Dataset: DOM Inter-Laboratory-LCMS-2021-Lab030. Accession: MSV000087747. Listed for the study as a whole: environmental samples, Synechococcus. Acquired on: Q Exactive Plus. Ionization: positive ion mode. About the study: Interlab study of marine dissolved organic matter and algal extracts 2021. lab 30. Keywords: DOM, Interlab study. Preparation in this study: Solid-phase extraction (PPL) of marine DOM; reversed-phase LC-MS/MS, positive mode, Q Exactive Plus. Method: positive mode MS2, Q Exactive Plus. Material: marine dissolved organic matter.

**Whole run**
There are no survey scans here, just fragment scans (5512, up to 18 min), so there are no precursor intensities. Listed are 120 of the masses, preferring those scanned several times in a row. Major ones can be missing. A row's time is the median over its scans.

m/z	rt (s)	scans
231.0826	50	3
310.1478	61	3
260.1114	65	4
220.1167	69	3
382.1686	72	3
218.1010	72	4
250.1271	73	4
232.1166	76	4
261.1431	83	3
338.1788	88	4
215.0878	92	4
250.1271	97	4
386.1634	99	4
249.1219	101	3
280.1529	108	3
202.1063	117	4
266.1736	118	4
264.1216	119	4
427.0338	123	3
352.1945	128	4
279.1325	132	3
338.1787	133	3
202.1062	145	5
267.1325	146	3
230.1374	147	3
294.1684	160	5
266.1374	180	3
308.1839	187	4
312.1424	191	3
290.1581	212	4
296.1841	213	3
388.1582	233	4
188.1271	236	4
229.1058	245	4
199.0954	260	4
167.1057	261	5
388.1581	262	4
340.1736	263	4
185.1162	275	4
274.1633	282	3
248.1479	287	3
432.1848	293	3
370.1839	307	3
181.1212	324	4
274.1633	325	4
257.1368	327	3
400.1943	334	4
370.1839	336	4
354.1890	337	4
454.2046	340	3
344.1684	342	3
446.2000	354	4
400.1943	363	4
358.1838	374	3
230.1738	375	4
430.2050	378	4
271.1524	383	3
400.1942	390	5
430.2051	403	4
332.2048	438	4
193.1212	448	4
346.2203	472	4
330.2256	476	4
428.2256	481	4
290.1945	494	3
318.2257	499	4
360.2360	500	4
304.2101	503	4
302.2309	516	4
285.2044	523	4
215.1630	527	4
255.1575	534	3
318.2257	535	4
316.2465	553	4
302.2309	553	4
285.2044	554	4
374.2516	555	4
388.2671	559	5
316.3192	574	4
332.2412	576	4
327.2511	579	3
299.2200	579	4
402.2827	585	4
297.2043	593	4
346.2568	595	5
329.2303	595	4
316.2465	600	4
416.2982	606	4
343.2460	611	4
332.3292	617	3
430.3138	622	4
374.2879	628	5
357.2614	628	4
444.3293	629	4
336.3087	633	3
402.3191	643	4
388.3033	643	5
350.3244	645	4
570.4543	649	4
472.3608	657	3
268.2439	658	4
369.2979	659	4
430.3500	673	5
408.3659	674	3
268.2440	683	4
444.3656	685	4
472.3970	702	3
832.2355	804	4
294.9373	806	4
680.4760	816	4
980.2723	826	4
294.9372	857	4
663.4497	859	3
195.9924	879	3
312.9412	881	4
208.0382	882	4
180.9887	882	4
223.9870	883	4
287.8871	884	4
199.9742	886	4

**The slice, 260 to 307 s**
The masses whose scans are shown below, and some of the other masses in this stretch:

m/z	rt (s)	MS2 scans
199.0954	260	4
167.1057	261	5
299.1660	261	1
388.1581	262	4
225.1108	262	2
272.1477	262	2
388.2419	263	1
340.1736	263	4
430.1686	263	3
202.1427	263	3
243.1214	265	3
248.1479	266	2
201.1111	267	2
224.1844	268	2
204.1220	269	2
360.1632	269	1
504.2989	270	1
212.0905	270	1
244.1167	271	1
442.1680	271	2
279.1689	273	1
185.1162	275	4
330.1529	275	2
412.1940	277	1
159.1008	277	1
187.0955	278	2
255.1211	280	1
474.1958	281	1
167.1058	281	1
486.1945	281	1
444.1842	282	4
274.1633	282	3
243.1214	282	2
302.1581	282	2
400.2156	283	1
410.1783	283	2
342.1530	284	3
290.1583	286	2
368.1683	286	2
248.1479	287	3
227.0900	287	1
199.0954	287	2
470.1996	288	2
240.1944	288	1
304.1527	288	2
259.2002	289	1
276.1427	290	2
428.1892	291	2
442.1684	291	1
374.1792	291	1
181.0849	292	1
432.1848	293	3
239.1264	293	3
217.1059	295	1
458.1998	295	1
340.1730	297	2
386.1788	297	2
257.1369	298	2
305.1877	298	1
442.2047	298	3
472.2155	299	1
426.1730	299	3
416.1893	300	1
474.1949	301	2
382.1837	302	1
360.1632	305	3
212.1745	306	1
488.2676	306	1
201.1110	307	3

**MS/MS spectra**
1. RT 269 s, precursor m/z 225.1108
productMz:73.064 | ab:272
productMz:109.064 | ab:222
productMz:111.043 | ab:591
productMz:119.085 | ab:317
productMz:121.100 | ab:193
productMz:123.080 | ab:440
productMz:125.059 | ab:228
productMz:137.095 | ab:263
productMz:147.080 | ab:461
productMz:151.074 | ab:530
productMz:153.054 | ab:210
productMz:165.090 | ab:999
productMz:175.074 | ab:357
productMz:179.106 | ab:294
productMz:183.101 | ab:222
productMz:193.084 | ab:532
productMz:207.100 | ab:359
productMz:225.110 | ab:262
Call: Ion C12H17O4+, likely [M+H]+ of C12H16O4; structure open. (p = 0.83).
Peaks: 225.110: precursor | 207.100: C12H15O3+ (H2O lost) | 183.101: C10H15O3+ (C2H2O lost) | 179.106: C11H15O2+ (CH2O2 lost) | 175.074: C11H11O2+ | 165.090: C10H13O2+ (C2H4O2 lost) | 153.054: C8H9O3+ (C4H8O lost) | 151.074: C9H11O2+ (C3H6O2 lost) | 147.080: C10H11O+ (C2H6O3 lost) | 137.095: C9H13O+ (C3H4O3 lost) | 125.059: C7H9O2+ (C5H8O2 lost) | 123.080: C8H11O+ (C4H6O3 lost) | 121.100: C9H13+ (C3H4O4 lost) | 119.085: C9H11+ (C3H6O4 lost) | 111.043: C6H7O2+ (C6H10O2 lost) | 109.064: C7H9O+ (C5H8O3 lost) | 73.064: C4H9O+ (C8H8O3 lost)

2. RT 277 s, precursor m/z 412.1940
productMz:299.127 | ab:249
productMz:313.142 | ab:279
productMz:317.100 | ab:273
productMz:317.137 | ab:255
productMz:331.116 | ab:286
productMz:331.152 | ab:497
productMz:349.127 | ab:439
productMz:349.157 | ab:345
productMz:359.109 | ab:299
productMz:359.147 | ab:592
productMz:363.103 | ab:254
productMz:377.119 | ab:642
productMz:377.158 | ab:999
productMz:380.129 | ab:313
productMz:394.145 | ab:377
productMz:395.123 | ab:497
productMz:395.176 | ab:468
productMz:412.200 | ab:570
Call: Neutral losses: H2O + NH3 to 377.158.

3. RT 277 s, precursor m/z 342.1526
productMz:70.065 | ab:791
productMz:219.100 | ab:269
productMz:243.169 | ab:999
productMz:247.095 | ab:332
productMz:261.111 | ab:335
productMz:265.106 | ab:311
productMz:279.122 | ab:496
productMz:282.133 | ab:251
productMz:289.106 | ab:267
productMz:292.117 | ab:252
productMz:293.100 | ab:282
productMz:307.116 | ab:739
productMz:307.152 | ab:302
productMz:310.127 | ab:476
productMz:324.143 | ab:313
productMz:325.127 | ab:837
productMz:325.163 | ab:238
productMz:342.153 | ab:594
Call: Composition C16H24NO7+; not identified further. (p = 1.00).
Peaks: 342.153: precursor | 325.127: C16H21O7+ (NH3 lost) | 310.127: C15H20NO6+ (CH4O lost) | 307.116: C16H19O6+ (H2O + NH3 lost) | 293.100: C15H17O6+ | 289.106: C16H17O5+ (2 H2O + NH3 lost) | 282.133: C14H20NO5+ (C2H4O2 lost) | 279.122: C15H19O5+ (CH5NO2 lost) | 265.106: C14H17O5+ (C2H7NO2 lost) | 261.111: C15H17O4+ | 247.095: C14H15O4+ | 219.100: C13H15O3+ (C3H9NO4 lost)

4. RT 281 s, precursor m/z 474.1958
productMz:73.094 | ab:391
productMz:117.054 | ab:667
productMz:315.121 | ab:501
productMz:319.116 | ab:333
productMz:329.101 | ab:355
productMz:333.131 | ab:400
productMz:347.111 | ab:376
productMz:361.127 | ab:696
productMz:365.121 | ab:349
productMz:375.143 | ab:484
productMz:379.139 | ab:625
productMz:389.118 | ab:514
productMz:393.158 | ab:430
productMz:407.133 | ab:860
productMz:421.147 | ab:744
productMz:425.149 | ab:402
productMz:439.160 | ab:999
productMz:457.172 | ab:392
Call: Ion C21H32NO11+, likely [M+NH4]+ of C21H28O11; structure open. (p = 0.85).
Peaks: 421.147: C21H25O9+ (2 H2O + NH3 lost) | 375.143: C20H23O7+ | 365.121: C18H21O8+ | 361.127: C19H21O7+ | 347.111: C18H19O7+ | 333.131: C18H21O6+ | 329.101: C18H17O6+ | 315.121: C18H19O5+ | 117.054: C5H9O3+

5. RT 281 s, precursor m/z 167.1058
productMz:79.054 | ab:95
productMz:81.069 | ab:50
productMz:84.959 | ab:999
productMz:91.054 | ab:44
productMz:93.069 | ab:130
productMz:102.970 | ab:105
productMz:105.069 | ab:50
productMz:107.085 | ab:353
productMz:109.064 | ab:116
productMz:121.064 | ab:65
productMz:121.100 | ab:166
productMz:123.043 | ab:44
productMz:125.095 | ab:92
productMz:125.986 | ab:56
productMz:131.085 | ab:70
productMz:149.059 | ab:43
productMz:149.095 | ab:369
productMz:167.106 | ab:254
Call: Composition C10H15O2+; not identified further. (p = 1.00).
Peaks: 167.106: precursor | 149.095: C10H13O+ (H2O lost) | 131.085: C10H11+ (2 H2O lost) | 125.095: C8H13O+ (C2H2O lost) | 123.043: C7H7O2+ (C3H8 lost) | 121.100: C9H13+ (CH2O2 lost) | 121.064: C8H9O+ (C2H6O lost) | 109.064: C7H9O+ (C3H6O lost) | 107.085: C8H11+ (C2H4O2 lost) | 105.069: C8H9+ (C2H6O2 lost) | 93.069: C7H9+ (C3H6O2 lost) | 91.054: C7H7+ (C3H8O2 lost) | 81.069: C6H9+ (C4H6O2 lost) | 79.054: C6H7+ (C4H8O2 lost)

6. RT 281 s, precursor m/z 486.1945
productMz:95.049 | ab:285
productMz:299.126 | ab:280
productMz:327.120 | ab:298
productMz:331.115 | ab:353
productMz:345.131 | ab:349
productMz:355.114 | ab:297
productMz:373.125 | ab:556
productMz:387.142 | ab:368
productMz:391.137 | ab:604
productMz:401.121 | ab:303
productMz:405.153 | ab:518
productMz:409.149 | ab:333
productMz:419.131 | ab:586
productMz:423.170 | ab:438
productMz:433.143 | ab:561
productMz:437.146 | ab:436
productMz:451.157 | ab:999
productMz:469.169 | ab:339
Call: Neutral losses: NH3 to 469.169, H2O + NH3 to 451.157. By mass alone: 95.049 C6H7O+.

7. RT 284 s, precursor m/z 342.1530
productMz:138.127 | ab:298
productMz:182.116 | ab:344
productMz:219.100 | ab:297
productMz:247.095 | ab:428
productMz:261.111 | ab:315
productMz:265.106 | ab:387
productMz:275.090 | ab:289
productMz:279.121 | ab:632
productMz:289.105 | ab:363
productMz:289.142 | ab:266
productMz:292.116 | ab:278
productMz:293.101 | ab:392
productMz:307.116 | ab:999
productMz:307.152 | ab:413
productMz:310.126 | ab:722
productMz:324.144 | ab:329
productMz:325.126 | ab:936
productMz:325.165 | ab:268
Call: Neutral losses: NH3 to 325.126, H2O + NH3 to 307.116. By mass alone: 138.127 C9H16N+.

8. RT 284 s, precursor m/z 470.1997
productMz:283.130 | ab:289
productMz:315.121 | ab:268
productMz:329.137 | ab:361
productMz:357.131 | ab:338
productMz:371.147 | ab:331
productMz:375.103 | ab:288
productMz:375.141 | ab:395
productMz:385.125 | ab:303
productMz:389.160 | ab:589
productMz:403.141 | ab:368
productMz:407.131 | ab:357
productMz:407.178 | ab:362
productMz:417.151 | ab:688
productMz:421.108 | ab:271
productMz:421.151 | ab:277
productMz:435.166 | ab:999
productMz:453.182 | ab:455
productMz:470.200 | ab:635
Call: Ion C22H32NO10+, likely [M+NH4]+ of C22H28O10; structure open.

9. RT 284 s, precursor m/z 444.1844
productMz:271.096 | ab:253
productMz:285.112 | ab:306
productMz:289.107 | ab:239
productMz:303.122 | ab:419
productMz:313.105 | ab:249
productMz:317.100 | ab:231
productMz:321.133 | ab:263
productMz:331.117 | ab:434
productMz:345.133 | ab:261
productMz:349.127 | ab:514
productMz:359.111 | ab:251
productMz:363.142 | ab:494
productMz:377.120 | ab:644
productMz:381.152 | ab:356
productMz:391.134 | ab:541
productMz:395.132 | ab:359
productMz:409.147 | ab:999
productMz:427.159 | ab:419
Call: Ion C20H30NO10+, likely [M+NH4]+ of C20H26O10; structure open.

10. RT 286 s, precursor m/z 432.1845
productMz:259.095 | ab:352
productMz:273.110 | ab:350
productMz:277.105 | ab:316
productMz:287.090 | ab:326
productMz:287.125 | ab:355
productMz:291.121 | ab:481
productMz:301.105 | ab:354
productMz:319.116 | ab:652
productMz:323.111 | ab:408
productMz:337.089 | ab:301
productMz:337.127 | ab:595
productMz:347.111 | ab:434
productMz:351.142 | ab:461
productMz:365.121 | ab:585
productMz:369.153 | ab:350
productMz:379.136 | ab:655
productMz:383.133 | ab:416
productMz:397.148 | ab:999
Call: Composition C19H30NO10+; not identified further. (p = 0.95).
Peaks: 379.136: C19H23O8+ (2 H2O + NH3 lost) | 369.153: C18H25O8+ (CH5NO2 lost) | 365.121: C18H21O8+ | 351.142: C18H23O7+ | 347.111: C18H19O7+ | 337.127: C17H21O7+ | 337.089: C16H17O8+ | 323.111: C16H19O7+ | 319.116: C17H19O6+ | 301.105: C17H17O5+ | 291.121: C16H19O5+ | 287.090: C16H15O5+ | 273.110: C16H17O4+

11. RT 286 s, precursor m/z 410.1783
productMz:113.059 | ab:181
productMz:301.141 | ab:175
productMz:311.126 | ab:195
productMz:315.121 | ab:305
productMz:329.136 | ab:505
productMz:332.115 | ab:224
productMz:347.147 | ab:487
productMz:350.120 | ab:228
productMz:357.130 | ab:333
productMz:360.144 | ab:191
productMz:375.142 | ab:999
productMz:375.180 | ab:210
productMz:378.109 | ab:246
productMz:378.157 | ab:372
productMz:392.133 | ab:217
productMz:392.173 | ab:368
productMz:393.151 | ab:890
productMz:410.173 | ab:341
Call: Ion C20H28NO8+, likely [M+NH4]+ of C20H24O8; structure open. (p = 0.87).
Peaks: 375.142: C20H23O7+ (H2O + NH3 lost) | 357.130: C20H21O6+ (2 H2O + NH3 lost) | 347.147: C19H23O6+ (CH5NO2 lost) | 329.136: C19H21O5+ | 315.121: C18H19O5+ | 311.126: C19H19O4+ | 301.141: C18H21O4+ (C2H7NO4 lost) | 113.059: C6H9O2+

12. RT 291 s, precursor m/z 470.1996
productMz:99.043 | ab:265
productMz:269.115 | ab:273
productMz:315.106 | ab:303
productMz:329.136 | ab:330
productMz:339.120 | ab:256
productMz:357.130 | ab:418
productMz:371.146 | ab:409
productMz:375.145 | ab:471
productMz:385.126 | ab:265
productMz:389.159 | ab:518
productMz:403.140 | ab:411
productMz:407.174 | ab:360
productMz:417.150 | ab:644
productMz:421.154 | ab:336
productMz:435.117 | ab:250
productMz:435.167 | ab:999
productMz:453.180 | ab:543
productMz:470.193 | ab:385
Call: Ion C22H32NO10+, likely [M+NH4]+ of C22H28O10; structure open.

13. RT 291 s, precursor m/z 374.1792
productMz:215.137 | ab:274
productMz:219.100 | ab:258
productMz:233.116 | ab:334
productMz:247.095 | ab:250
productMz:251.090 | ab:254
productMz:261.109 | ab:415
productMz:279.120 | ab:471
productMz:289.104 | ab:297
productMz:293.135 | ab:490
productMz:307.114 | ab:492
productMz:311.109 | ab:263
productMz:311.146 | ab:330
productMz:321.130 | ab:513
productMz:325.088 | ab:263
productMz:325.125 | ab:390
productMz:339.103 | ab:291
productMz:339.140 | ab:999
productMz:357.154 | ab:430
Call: Ion C17H28NO8+, likely [M+NH4]+ of C17H24O8; structure open.

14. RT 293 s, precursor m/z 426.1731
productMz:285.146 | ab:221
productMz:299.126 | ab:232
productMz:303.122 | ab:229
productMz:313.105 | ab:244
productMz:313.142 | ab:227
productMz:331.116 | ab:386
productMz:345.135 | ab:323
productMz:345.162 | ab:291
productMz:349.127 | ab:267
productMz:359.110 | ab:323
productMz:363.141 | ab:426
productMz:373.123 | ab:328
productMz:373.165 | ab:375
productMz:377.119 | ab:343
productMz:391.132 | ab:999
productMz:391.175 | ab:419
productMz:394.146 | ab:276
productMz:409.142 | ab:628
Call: Composition C20H28NO9+; not identified further. (p = 1.00).
Peaks: 394.146: C19H24NO8+ (CH4O lost) | 363.141: C19H23O7+ (CH5NO2 lost) | 359.110: C19H19O7+ | 349.127: C18H21O7+ (C2H7NO2 lost) | 331.116: C18H19O6+ | 313.142: C19H21O4+ | 313.105: C18H17O5+ | 303.122: C17H19O5+ (C3H9NO4 lost) | 299.126: C18H19O4+ | 285.146: C18H21O3+ (C2H7NO6 lost)

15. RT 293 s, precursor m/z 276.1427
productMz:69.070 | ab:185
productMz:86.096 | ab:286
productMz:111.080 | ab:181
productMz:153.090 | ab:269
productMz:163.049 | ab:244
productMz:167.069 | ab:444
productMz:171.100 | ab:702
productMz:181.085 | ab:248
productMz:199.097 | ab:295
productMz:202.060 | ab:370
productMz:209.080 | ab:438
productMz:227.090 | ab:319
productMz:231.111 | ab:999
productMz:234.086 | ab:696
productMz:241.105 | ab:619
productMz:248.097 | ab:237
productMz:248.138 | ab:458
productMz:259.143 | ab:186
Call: Composition C12H22NO6+; not identified further. A better scan would help confirm this. (p = 0.97).
Peaks: 241.105: C12H17O5+ (H2O + NH3 lost) | 227.090: C11H15O5+ | 209.080: C11H13O4+ | 181.085: C10H13O3+ | 171.100: C9H15O3+ (C3H7NO3 lost) | 167.069: C9H11O3+ | 153.090: C9H13O2+ (C3H9NO4 lost) | 111.080: C7H11O+ (C5H11NO5 lost) | 69.070: C5H9+

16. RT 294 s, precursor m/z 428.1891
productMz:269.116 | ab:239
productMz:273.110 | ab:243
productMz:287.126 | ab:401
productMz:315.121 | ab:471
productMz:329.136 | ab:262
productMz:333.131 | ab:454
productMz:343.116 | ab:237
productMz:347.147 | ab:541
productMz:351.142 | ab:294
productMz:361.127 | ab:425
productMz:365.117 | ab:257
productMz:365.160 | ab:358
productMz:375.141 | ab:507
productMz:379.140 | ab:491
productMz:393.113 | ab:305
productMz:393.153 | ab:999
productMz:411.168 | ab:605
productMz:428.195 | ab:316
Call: Ion C20H30NO9+, likely [M+NH4]+ of C20H26O9; structure open. (p = 0.96).
Peaks: 375.141: C20H23O7+ (2 H2O + NH3 lost) | 361.127: C19H21O7+ | 351.142: C18H23O7+ (C2H7NO2 lost) | 347.147: C19H23O6+ | 343.116: C19H19O6+ | 333.131: C18H21O6+ | 329.136: C19H21O5+ | 315.121: C18H19O5+ | 287.126: C17H19O4+ | 269.116: C17H17O3+

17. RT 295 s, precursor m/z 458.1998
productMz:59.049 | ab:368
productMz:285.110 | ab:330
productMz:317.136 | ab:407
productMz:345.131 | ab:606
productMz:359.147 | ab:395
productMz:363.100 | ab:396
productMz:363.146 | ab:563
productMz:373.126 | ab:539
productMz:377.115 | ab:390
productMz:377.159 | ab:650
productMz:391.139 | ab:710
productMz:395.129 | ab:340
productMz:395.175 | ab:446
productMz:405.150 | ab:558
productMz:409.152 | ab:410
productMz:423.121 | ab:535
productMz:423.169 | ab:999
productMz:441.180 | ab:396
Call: Composition C21H32NO10+; not identified further.

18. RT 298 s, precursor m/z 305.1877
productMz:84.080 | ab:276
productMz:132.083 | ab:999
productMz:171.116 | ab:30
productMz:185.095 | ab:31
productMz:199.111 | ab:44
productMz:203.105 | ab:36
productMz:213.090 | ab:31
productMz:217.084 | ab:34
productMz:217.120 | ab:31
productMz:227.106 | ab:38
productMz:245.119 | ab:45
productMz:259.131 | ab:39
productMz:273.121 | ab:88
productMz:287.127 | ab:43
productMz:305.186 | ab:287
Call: Tentative formulas, best first: C14H29N2O3S+ 0.19. By mass alone: 84.080 C5H10N+. Commonly read as 84.080 (lysine or pipecolate immonium), though other structures fit.

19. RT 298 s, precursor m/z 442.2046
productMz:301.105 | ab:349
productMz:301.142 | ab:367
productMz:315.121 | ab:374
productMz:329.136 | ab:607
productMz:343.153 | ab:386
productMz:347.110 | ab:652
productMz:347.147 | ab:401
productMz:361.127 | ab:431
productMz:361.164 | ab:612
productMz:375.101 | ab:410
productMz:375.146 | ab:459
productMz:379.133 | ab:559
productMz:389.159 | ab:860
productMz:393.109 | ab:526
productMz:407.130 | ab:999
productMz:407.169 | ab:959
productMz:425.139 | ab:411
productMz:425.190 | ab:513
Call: Composition C21H32NO9+; not identified further. A better scan would help confirm this.

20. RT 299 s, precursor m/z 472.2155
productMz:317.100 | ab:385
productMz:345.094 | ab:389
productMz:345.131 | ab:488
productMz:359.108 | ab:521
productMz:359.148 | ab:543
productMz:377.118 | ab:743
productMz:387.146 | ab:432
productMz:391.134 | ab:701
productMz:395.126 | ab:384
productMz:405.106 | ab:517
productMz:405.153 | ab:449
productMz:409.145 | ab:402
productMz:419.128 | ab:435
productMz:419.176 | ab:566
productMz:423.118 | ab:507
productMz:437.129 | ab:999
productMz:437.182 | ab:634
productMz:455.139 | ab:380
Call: Composition C22H34NO10+; not identified further. Much of the strong signal is not assigned to this ion.

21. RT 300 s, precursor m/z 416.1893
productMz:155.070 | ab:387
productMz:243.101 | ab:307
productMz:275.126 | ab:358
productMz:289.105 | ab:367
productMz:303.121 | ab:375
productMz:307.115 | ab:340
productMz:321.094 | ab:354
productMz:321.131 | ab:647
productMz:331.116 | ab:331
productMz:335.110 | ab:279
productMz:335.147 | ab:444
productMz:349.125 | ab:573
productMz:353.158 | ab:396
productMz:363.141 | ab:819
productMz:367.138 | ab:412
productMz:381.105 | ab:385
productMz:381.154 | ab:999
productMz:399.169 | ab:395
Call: Ion C19H30NO9+, likely [M+NH4]+ of C19H26O9; structure open. (p = 0.94).
Peaks: 363.141: C19H23O7+ (2 H2O + NH3 lost) | 353.158: C18H25O7+ (CH5NO2 lost) | 335.147: C18H23O6+ | 335.110: C17H19O7+ | 331.116: C18H19O6+ | 321.131: C17H21O6+ | 307.115: C16H19O6+ | 303.121: C17H19O5+ | 289.105: C16H17O5+ | 275.126: C16H19O4+ | 155.070: C8H11O3+

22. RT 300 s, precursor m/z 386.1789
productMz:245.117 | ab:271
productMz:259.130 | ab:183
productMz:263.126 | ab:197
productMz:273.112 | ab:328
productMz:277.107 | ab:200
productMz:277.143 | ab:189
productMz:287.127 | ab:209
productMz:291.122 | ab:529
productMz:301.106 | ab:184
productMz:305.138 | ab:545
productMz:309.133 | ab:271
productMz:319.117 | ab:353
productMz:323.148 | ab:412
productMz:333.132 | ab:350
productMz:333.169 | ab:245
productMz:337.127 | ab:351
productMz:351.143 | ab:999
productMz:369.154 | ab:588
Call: Ion C18H28NO8+, likely [M+NH4]+ of C18H24O8; structure open.

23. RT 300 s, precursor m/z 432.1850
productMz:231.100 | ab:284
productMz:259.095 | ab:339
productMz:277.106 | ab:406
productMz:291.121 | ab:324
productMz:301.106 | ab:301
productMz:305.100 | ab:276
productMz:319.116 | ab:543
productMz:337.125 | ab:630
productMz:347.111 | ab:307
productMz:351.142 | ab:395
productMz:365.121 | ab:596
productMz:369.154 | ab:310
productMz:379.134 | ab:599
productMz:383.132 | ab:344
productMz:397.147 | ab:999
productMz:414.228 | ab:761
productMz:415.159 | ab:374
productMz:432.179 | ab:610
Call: Best ion formula, uncertain: C19H30NO10+. This ion alone may not settle the call. (p = 0.87).
Peaks: 415.159: C19H27O10+ (NH3 lost) | 397.147: C19H25O9+ (H2O + NH3 lost) | 383.132: C18H23O9+ | 365.121: C18H21O8+ | 351.142: C18H23O7+ | 347.111: C18H19O7+ | 319.116: C17H19O6+ | 305.100: C16H17O6+ | 291.121: C16H19O5+ | 231.100: C14H15O3+

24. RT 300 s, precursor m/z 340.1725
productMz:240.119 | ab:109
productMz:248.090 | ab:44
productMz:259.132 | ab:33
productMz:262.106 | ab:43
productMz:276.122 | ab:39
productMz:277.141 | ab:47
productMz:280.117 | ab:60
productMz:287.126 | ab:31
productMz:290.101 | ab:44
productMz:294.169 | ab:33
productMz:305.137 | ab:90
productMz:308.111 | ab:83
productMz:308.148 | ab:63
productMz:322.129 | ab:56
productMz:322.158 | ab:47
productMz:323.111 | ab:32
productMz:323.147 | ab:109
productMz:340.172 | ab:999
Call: Composition C17H26NO6+; not identified further. (p = 1.00).
Peaks: 340.172: precursor | 323.147: C17H23O6+ (NH3 lost) | 308.148: C16H22NO5+ (CH4O lost) | 305.137: C17H21O5+ (H2O + NH3 lost) | 294.169: C16H24NO4+ (CH2O2 lost) | 287.126: C17H19O4+ (2 H2O + NH3 lost) | 280.117: C14H18NO5+ (C3H8O lost) | 277.141: C16H21O4+ (CH5NO2 lost) | 276.122: C15H18NO4+ | 262.106: C14H16NO4+ | 259.132: C16H19O3+

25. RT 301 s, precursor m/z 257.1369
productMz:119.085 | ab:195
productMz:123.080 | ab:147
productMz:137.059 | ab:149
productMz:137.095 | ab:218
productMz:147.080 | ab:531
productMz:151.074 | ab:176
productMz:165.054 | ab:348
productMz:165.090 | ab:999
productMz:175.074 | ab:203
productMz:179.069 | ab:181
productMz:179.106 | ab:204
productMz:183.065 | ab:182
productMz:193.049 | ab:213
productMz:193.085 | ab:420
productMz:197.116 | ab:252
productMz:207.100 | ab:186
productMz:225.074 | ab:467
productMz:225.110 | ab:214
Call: Ion C13H21O5+, likely [M+H]+ of C13H20O5; structure open. (p = 0.88).
Peaks: 225.110: C12H17O4+ (CH4O lost) | 207.100: C12H15O3+ | 197.116: C11H17O3+ (C2H4O2 lost) | 193.085: C11H13O3+ | 183.065: C9H11O4+ (C4H10O lost) | 179.106: C11H15O2+ (C2H6O3 lost) | 179.069: C10H11O3+ | 175.074: C11H11O2+ | 165.090: C10H13O2+ (C3H8O3 lost) | 151.074: C9H11O2+ (C4H10O3 lost) | 147.080: C10H11O+ | 137.095: C9H13O+ (C4H8O4 lost) | 137.059: C8H9O2+ (C5H12O3 lost) | 123.080: C8H11O+ (C5H10O4 lost) | 119.085: C9H11+ (C4H10O5 lost)

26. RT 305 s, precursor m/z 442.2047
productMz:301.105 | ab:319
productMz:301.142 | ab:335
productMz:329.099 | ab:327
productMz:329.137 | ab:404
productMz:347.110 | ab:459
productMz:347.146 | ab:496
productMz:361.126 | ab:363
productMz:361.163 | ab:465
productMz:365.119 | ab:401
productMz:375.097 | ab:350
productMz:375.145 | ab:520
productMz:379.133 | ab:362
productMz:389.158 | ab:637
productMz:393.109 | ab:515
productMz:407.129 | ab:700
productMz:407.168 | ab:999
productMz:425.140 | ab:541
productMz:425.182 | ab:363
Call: Ion C21H32NO9+, likely [M+NH4]+ of C21H28O9; structure open.

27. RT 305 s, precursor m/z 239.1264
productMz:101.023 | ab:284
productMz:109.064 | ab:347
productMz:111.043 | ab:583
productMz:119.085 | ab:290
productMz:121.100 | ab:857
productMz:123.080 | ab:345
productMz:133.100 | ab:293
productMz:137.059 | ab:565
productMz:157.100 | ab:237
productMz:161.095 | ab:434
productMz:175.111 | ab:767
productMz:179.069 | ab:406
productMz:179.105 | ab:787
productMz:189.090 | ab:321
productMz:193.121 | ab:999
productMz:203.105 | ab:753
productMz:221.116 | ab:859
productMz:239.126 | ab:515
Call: Composition C13H19O4+; not identified further. (p = 1.00).
Peaks: 239.126: precursor | 221.116: C13H17O3+ (H2O lost) | 203.105: C13H15O2+ (2 H2O lost) | 193.121: C12H17O2+ (CH2O2 lost) | 189.090: C12H13O2+ | 179.105: C11H15O2+ (C2H4O2 lost) | 179.069: C10H11O3+ (C3H8O lost) | 175.111: C12H15O+ (CH2O2 + H2O lost) | 161.095: C11H13O+ (C2H6O3 lost) | 157.100: C12H13+ | 137.059: C8H9O2+ (C5H10O2 lost) | 133.100: C10H13+ (C3H6O4 lost) | 123.080: C8H11O+ (C5H8O3 lost) | 121.100: C9H13+ (C4H6O4 lost) | 119.085: C9H11+ (C4H8O4 lost) | 111.043: C6H7O2+ (C7H12O2 lost) | 109.064: C7H9O+ (C6H10O3 lost) | 101.023: C4H5O3+ (C9H14O lost)

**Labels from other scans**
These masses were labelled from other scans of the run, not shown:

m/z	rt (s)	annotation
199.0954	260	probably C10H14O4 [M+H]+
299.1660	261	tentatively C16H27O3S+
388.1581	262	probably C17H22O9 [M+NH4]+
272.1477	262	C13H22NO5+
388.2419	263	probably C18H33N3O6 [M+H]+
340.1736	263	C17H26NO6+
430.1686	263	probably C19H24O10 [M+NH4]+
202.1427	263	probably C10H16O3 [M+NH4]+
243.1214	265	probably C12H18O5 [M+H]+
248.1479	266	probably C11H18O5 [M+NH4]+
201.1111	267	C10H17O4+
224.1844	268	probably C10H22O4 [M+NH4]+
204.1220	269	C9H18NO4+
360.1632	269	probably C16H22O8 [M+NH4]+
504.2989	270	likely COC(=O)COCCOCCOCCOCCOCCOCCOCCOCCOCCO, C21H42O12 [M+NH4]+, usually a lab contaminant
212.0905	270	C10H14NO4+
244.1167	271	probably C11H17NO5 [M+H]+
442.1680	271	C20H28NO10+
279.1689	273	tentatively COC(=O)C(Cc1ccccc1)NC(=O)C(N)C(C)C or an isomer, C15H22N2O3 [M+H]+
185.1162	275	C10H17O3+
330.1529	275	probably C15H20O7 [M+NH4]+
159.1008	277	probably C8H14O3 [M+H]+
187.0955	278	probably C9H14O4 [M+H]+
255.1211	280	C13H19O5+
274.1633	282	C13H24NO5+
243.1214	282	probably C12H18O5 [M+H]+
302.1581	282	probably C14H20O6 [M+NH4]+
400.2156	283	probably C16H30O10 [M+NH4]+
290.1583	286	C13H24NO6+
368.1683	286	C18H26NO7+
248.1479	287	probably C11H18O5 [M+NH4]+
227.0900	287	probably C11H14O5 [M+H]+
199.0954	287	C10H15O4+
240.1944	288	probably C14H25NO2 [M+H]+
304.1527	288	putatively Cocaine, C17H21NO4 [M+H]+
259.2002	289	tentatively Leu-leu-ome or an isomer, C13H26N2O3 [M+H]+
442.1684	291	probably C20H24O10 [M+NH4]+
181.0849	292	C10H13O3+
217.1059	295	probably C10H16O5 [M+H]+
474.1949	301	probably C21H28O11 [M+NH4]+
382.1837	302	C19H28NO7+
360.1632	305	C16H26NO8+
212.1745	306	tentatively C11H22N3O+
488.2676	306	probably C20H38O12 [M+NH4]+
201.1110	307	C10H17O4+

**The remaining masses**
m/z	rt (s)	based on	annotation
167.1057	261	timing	probably [M+H-H2O]+ of the molecule that gives 202.1427 (C10H16O3)
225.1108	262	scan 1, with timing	probably [M+H-H2O]+ of the molecule that gives 243.1214 (C12H18O5)
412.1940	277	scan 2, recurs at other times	no label (perhaps background, or a peak's tail)
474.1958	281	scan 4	probably C21H28O11 [M+NH4]+
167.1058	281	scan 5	C10H15O2+
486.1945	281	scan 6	no label
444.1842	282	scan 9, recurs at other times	probably C20H26O10 [M+NH4]+ (perhaps background, or a peak's tail)
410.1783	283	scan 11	probably C20H24O8 [M+NH4]+
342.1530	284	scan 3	C16H24NO7+
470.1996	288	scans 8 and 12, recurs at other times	probably C22H28O10 [M+NH4]+ (perhaps background, or a peak's tail)
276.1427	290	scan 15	probably C12H22NO6+
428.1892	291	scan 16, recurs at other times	probably C20H26O9 [M+NH4]+ (perhaps background, or a peak's tail)
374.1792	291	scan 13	probably C17H24O8 [M+NH4]+
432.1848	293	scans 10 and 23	C19H30NO10+
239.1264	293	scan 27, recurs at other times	C13H19O4+ (perhaps background, or a peak's tail)
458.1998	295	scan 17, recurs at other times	probably C21H32NO10+ (perhaps background, or a peak's tail)
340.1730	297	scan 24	C17H26NO6+
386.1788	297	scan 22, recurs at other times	probably C18H24O8 [M+NH4]+ (perhaps background, or a peak's tail)
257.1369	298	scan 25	probably C13H20O5 [M+H]+
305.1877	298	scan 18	no label
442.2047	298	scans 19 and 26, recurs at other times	probably C21H28O9 [M+NH4]+ (perhaps background, or a peak's tail)
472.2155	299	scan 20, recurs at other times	probably C22H34NO10+ (the spectrum may be mixed) (perhaps background, or a peak's tail)
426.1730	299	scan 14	C20H28NO9+
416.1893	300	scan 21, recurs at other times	probably C19H26O9 [M+NH4]+ (perhaps background, or a peak's tail)

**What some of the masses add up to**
- At 263 s, 2 masses probably come from one molecule, C10H16O3: 202.1427 [M+NH4]+ and 167.1057 [M+H-H2O]+.
- At 265 s, 2 masses probably come from one molecule, C12H18O5: 243.1214 [M+H]+ and 225.1108 [M+H-H2O]+.